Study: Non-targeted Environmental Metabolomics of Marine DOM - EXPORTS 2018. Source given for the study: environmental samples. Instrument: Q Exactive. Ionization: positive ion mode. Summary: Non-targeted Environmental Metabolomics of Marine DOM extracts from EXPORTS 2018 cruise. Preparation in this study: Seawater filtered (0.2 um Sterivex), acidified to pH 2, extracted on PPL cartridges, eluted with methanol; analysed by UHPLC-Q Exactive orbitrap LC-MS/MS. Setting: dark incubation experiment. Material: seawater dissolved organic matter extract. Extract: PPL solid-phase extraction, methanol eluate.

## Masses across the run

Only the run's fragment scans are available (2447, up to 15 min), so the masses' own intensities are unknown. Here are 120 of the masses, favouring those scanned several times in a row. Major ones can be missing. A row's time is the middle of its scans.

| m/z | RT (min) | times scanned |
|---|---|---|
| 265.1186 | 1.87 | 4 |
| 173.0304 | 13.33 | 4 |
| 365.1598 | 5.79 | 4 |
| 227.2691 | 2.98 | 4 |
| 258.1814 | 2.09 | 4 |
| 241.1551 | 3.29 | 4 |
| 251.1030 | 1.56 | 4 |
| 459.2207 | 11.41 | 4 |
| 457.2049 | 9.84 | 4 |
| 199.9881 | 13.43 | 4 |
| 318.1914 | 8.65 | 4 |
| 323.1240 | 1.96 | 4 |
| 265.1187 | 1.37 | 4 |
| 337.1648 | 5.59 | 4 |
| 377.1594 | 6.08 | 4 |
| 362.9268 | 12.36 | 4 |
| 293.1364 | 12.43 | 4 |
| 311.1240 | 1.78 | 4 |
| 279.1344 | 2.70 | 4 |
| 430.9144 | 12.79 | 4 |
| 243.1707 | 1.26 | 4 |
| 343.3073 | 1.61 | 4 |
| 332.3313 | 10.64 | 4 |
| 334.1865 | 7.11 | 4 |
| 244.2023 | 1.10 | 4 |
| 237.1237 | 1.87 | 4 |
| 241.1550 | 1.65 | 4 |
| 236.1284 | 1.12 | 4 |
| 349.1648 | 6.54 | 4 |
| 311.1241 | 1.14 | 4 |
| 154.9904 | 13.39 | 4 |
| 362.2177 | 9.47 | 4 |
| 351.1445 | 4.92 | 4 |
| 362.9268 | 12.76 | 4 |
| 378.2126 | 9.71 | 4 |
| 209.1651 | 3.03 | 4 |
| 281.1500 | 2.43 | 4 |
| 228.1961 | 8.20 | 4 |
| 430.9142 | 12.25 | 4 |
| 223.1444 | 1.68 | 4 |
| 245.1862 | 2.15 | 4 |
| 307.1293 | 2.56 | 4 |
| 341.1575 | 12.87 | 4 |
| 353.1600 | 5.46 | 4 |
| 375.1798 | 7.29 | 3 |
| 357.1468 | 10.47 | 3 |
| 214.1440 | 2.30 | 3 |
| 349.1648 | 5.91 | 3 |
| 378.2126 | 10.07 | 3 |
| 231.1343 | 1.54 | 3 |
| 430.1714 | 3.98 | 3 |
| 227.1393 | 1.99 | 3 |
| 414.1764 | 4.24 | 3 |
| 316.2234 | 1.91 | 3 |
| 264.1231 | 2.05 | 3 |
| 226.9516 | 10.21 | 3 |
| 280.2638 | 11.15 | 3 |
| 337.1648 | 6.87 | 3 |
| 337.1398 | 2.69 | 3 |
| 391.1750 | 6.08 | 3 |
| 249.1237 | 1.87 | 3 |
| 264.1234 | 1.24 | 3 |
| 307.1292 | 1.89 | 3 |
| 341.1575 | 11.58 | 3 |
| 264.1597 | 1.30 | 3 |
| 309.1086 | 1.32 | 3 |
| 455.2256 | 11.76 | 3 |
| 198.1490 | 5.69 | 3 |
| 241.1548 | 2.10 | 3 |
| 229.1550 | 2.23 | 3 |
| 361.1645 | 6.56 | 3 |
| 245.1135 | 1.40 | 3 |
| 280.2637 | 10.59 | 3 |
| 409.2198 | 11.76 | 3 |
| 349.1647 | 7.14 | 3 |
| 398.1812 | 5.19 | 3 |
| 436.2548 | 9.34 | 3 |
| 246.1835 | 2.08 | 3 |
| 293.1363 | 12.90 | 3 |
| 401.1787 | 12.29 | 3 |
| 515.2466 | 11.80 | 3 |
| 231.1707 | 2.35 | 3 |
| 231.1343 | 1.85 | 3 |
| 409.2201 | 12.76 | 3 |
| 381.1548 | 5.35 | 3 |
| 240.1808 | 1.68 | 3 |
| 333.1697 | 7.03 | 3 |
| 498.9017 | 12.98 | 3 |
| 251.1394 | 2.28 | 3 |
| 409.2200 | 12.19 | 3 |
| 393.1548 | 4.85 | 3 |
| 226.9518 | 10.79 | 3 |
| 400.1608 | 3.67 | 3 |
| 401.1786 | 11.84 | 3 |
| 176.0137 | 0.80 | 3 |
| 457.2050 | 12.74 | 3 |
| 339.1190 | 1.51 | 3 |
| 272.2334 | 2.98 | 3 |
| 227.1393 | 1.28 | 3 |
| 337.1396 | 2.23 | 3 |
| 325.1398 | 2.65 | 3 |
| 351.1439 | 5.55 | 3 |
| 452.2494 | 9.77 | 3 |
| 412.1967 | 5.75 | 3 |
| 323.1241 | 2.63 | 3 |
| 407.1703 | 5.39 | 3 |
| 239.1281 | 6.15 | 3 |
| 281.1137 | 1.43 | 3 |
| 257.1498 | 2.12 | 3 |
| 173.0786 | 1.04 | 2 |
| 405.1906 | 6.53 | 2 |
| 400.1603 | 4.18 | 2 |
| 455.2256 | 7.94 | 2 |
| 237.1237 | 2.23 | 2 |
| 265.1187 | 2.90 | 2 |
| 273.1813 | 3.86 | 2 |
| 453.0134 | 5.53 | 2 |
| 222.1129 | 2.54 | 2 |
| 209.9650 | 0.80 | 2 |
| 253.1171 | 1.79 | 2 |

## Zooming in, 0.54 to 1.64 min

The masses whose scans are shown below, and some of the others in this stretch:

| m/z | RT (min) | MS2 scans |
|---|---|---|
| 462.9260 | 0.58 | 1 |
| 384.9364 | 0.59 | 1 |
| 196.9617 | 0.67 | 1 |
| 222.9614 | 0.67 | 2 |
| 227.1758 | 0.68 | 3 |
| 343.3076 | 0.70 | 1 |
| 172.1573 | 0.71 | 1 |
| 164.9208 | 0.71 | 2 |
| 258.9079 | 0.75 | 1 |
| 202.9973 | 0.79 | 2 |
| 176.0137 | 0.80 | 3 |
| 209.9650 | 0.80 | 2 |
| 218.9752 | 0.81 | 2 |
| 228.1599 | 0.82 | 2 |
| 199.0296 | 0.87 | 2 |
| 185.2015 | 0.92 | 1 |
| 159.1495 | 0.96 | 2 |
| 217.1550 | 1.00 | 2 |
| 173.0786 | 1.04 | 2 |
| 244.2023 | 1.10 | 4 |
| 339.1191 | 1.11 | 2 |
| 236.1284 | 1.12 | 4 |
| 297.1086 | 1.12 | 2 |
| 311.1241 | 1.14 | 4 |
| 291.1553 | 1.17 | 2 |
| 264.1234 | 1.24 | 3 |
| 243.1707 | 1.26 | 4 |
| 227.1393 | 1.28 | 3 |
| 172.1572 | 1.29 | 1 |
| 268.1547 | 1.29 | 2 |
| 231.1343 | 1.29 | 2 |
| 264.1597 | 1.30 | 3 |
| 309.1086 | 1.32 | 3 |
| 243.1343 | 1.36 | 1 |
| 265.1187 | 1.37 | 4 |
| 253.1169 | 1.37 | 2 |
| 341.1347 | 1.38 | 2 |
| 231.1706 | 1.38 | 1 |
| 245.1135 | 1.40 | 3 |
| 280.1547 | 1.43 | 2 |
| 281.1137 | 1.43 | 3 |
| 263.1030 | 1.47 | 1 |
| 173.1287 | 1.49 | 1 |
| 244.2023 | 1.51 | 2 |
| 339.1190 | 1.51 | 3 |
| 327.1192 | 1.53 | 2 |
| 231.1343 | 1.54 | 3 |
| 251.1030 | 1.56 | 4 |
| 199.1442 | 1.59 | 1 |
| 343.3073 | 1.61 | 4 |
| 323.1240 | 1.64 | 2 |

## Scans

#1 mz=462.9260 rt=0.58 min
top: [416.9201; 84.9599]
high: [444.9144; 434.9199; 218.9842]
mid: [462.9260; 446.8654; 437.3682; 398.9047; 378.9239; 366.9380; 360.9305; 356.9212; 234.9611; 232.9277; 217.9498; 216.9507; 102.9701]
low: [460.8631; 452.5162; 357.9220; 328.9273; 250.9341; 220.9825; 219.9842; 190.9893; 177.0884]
Likely inorganic or metal-containing ion.

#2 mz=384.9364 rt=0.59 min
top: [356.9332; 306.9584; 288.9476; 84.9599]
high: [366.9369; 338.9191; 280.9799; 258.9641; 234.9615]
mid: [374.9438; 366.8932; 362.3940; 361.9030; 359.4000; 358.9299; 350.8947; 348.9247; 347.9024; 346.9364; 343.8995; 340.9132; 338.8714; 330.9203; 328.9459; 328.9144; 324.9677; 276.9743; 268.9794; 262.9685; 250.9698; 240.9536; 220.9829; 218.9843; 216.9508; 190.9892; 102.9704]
Likely inorganic or metal-containing ion.

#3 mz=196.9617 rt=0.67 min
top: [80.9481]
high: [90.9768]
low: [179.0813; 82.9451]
Likely inorganic or metal-containing ion.

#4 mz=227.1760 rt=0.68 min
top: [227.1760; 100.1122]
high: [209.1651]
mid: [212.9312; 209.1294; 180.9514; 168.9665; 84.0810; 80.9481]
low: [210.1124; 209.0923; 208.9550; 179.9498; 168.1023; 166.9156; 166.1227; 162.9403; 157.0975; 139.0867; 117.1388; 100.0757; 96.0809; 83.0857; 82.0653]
C12H23N2O2+; most likely C12H22N2O2 as [M+H]+. No structure assigned.
Structure candidates for C12H22N2O2 [M+H]+, most likely first:
0.45 1,8-diazacyclotetradecane-2,7-dione, O=C1CCCCC(=O)NCCCCCCN1
0.55 not listed
Fragment ions:
83.0857 = C6H11+
84.0810 = C5H10N+
96.0809 = C6H10N+
100.1122 = C6H14N+
168.1023 = C9H14NO2+ (C3H9N lost)
209.1651 = C12H21N2O+ (H2O lost)
227.1760 = C12H23N2O2+ precursor

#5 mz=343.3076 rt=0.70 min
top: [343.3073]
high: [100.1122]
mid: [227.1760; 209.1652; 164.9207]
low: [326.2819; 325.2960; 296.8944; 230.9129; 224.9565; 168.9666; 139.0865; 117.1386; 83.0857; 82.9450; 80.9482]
Ranked ion formulas (unconfirmed): C18H39N4O2+, score 0.72. Top candidate: [M+H]+ of C18H38N4O2. Under C18H39N4O2+: assigned product ions: 227.1760 C12H23N2O2+, 100.1122 C6H14N+, 83.0857 C6H11+. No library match.

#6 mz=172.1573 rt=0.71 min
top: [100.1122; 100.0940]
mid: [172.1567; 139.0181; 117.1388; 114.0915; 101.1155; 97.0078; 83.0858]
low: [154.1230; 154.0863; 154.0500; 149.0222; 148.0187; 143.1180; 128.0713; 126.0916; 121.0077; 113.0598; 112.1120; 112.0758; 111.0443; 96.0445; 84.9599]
Small ions: 117.1388 C6H17N2+, 114.0915 C6H12NO+, 100.1122 C6H14N+. Formula: undetermined. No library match.

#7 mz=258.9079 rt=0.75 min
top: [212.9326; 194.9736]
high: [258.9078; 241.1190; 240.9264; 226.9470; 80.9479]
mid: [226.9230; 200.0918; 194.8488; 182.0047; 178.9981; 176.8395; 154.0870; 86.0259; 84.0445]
Likely inorganic or metal-containing ion.

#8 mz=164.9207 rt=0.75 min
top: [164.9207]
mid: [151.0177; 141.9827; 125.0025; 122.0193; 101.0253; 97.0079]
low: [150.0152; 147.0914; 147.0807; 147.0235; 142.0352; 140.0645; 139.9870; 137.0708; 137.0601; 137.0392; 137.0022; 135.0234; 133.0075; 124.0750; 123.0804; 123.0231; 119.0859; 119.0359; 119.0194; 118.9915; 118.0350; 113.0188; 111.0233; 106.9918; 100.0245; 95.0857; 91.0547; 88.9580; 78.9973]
Formula: undetermined. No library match.

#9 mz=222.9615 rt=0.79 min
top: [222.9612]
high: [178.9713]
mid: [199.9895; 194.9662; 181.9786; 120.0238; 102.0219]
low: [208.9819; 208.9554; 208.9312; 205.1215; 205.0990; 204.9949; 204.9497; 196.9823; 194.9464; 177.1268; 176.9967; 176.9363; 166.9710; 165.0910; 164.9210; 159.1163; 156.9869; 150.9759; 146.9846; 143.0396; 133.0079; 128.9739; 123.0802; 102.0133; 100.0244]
Neutral losses: CO to 194.9662, CO2 to 178.9713. Formula: undetermined. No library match.

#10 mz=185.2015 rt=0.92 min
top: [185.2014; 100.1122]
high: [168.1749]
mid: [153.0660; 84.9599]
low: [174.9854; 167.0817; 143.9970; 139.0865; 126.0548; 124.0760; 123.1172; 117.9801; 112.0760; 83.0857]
C11H25N2+; most likely C11H24N2 as [M+H]+. No structure assigned. Likely class: Organonitrogen compounds.
Structure candidates for C11H24N2 [M+H]+, most likely first:
0.50 N'-cyclopentylhexane-1,6-diamine, NCCCCCCNC1CCCC1
0.50 not listed
Fragment ions:
100.1122 = C6H14N+ (C5H11N lost)
168.1749 = C11H22N+ (NH3 lost)
185.2014 = C11H25N2+ precursor

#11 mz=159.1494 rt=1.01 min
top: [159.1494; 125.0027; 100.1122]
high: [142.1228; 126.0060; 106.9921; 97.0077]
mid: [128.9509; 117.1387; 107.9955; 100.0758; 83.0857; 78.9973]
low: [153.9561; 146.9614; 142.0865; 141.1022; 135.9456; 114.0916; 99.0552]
C8H19N2O+; most likely C8H18N2O as [M+H]+. No structure assigned.

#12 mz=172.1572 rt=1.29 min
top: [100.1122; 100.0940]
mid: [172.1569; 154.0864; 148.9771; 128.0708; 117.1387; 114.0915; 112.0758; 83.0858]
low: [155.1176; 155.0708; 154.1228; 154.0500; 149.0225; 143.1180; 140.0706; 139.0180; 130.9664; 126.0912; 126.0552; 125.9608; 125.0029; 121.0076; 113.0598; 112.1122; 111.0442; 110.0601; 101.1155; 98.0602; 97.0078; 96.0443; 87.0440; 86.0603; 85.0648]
Small ions: 117.1387 C6H17N2+, 114.0915 C6H12NO+, 100.1122 C6H14N+. Formula: undetermined. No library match.

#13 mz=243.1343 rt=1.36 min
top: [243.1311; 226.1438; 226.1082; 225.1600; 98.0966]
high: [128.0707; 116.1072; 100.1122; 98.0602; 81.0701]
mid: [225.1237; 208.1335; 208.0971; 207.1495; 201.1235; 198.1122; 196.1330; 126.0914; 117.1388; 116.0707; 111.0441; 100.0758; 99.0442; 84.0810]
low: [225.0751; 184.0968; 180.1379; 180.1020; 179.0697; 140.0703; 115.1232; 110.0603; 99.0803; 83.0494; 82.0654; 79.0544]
Tentative composition C11H19N2O4+.
Fragment ions:
81.0701 = C6H9+
83.0494 = C5H7O+
84.0810 = C5H10N+
98.0602 = C5H8NO+
98.0966 = C6H12N+
99.0442 = C5H7O2+
99.0803 = C6H11O+
100.0758 = C5H10NO+
100.1122 = C6H14N+
110.0603 = C6H8NO+
111.0441 = C6H7O2+
115.1232 = C6H15N2+
116.0707 = C5H10NO2+
116.1072 = C6H14NO+
126.0914 = C7H12NO+
128.0707 = C6H10NO2+
140.0703 = C7H10NO2+
184.0968 = C9H14NO3+ (C2H5NO lost)
198.1122 = C10H16NO3+ (CH3NO lost)
201.1235 = C9H17N2O3+ (C2H2O lost)
208.0971 = C11H14NO3+ (H2O + NH3 lost)
225.1237 = C11H17N2O3+ (H2O lost)
226.1082 = C11H16NO4+ (NH3 lost)

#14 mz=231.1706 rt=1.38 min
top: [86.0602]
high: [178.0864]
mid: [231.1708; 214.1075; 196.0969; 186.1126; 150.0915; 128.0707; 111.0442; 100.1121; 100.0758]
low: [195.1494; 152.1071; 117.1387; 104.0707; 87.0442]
C11H23N2O3+; most likely C11H22N2O3 as [M+H]+. No structure assigned.
Fragment ions:
86.0602 = C4H8NO+
100.0758 = C5H10NO+
100.1121 = C6H14N+
111.0442 = C6H7O2+
128.0707 = C6H10NO2+
150.0915 = C9H12NO+
186.1126 = C9H16NO3+ (C2H7N lost)
231.1708 = C11H23N2O3+ precursor

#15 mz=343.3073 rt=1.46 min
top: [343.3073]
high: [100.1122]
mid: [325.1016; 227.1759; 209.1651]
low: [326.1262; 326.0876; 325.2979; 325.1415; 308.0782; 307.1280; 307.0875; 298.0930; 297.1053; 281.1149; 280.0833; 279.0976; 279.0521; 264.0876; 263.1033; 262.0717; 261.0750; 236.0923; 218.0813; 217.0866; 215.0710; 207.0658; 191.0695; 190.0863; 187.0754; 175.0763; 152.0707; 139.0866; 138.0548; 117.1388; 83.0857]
Small ions: 100.1122 C6H14N+. Ranked ion formulas (unconfirmed): C18H39N4O2+, score 0.39. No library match.

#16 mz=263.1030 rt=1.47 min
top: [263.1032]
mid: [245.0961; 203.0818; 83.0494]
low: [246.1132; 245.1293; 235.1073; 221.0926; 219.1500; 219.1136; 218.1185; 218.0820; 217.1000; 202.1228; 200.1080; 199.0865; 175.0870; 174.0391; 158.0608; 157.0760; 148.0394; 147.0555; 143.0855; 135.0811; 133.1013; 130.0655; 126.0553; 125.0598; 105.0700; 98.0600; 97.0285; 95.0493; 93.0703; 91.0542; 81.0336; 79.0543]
The ion is C13H15N2O4+. A better scan would help confirm this.
Fragment ions:
79.0543 = C6H7+
81.0336 = C5H5O+
83.0494 = C5H7O+
91.0542 = C7H7+
93.0703 = C7H9+
95.0493 = C6H7O+
97.0285 = C5H5O2+
98.0600 = C5H8NO+
105.0700 = C8H9+
125.0598 = C7H9O2+
126.0553 = C6H8NO2+
130.0655 = C9H8N+
133.1013 = C10H13+
135.0811 = C9H11O+
143.0855 = C11H11+
147.0555 = C8H7N2O+
148.0394 = C8H6NO2+
157.0760 = C10H9N2+
158.0608 = C10H8NO+
175.0870 = C10H11N2O+ (C3H4O3 lost)
199.0865 = C12H11N2O+ (CH2O2 + H2O lost)
203.0818 = C11H11N2O2+ (C2H4O2 lost)
218.0820 = C12H12NO3+ (CH3NO lost)
219.1136 = C12H15N2O2+ (CO2 lost)
221.0926 = C11H13N2O3+ (C2H2O lost)
235.1073 = C12H15N2O3+ (CO lost)
263.1032 = C13H15N2O4+ precursor

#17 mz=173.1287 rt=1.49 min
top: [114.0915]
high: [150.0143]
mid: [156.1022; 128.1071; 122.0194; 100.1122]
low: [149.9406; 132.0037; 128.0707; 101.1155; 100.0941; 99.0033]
C8H17N2O2+; most likely C8H16N2O2 as [M+H]+. No structure assigned.
Fragment ions:
100.1122 = C6H14N+ (C2H3NO2 lost)
114.0915 = C6H12NO+ (C2H5NO lost)
128.1071 = C7H14NO+ (CH3NO lost)
156.1022 = C8H14NO2+ (NH3 lost)

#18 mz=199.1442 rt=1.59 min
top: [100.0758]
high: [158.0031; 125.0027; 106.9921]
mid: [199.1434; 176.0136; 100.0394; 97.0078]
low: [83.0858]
The ion is C10H19N2O2+.

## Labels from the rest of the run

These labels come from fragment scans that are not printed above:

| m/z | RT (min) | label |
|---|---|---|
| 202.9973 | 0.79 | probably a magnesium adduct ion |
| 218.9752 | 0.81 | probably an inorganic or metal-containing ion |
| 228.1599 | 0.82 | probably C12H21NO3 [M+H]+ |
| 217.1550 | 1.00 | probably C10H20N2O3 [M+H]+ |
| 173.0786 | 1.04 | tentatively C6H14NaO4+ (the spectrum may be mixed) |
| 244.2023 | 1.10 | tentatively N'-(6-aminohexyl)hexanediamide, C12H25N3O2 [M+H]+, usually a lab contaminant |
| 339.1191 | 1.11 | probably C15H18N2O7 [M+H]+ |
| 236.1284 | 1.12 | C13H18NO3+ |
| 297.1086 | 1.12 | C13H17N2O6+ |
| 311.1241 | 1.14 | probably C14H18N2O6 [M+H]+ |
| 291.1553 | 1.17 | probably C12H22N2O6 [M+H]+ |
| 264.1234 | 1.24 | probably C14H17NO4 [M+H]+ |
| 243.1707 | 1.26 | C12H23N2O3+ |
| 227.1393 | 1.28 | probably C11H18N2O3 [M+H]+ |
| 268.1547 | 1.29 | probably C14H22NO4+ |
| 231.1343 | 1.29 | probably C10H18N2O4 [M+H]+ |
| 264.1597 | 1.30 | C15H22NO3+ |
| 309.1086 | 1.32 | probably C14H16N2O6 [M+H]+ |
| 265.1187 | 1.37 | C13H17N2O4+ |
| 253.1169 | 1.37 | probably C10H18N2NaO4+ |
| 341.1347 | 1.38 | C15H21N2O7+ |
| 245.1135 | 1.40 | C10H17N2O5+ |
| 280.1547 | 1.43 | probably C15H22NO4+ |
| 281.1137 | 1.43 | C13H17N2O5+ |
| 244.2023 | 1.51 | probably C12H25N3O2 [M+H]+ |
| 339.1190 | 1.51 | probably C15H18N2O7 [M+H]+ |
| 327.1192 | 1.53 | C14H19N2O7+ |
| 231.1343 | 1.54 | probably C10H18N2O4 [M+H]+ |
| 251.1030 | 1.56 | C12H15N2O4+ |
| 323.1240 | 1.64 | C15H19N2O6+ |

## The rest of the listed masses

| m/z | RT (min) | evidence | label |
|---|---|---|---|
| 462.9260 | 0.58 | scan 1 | probably an inorganic or metal-containing ion |
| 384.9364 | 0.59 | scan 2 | probably an inorganic or metal-containing ion |
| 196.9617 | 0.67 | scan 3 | probably an inorganic or metal-containing ion |
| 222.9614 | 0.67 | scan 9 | unknown |
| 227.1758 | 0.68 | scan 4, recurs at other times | probably C12H22N2O2 [M+H]+ (perhaps background, or a peak's tail) |
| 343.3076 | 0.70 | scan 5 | unknown |
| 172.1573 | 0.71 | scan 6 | unknown |
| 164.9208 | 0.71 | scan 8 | unknown |
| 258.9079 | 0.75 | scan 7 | probably an inorganic or metal-containing ion |
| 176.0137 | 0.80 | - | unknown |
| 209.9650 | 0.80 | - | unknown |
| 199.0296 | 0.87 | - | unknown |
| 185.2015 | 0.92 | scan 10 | probably C11H24N2 [M+H]+ |
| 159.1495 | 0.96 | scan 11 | probably C8H18N2O [M+H]+ |
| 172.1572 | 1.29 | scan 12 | unknown |
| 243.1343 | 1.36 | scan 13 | tentatively C11H19N2O4+ |
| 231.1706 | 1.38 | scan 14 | probably C11H22N2O3 [M+H]+ |
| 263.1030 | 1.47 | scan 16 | probably C13H15N2O4+ |
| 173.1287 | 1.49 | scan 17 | probably C8H16N2O2 [M+H]+ |
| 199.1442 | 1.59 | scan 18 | probably C10H19N2O2+ |
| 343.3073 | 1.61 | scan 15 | unknown |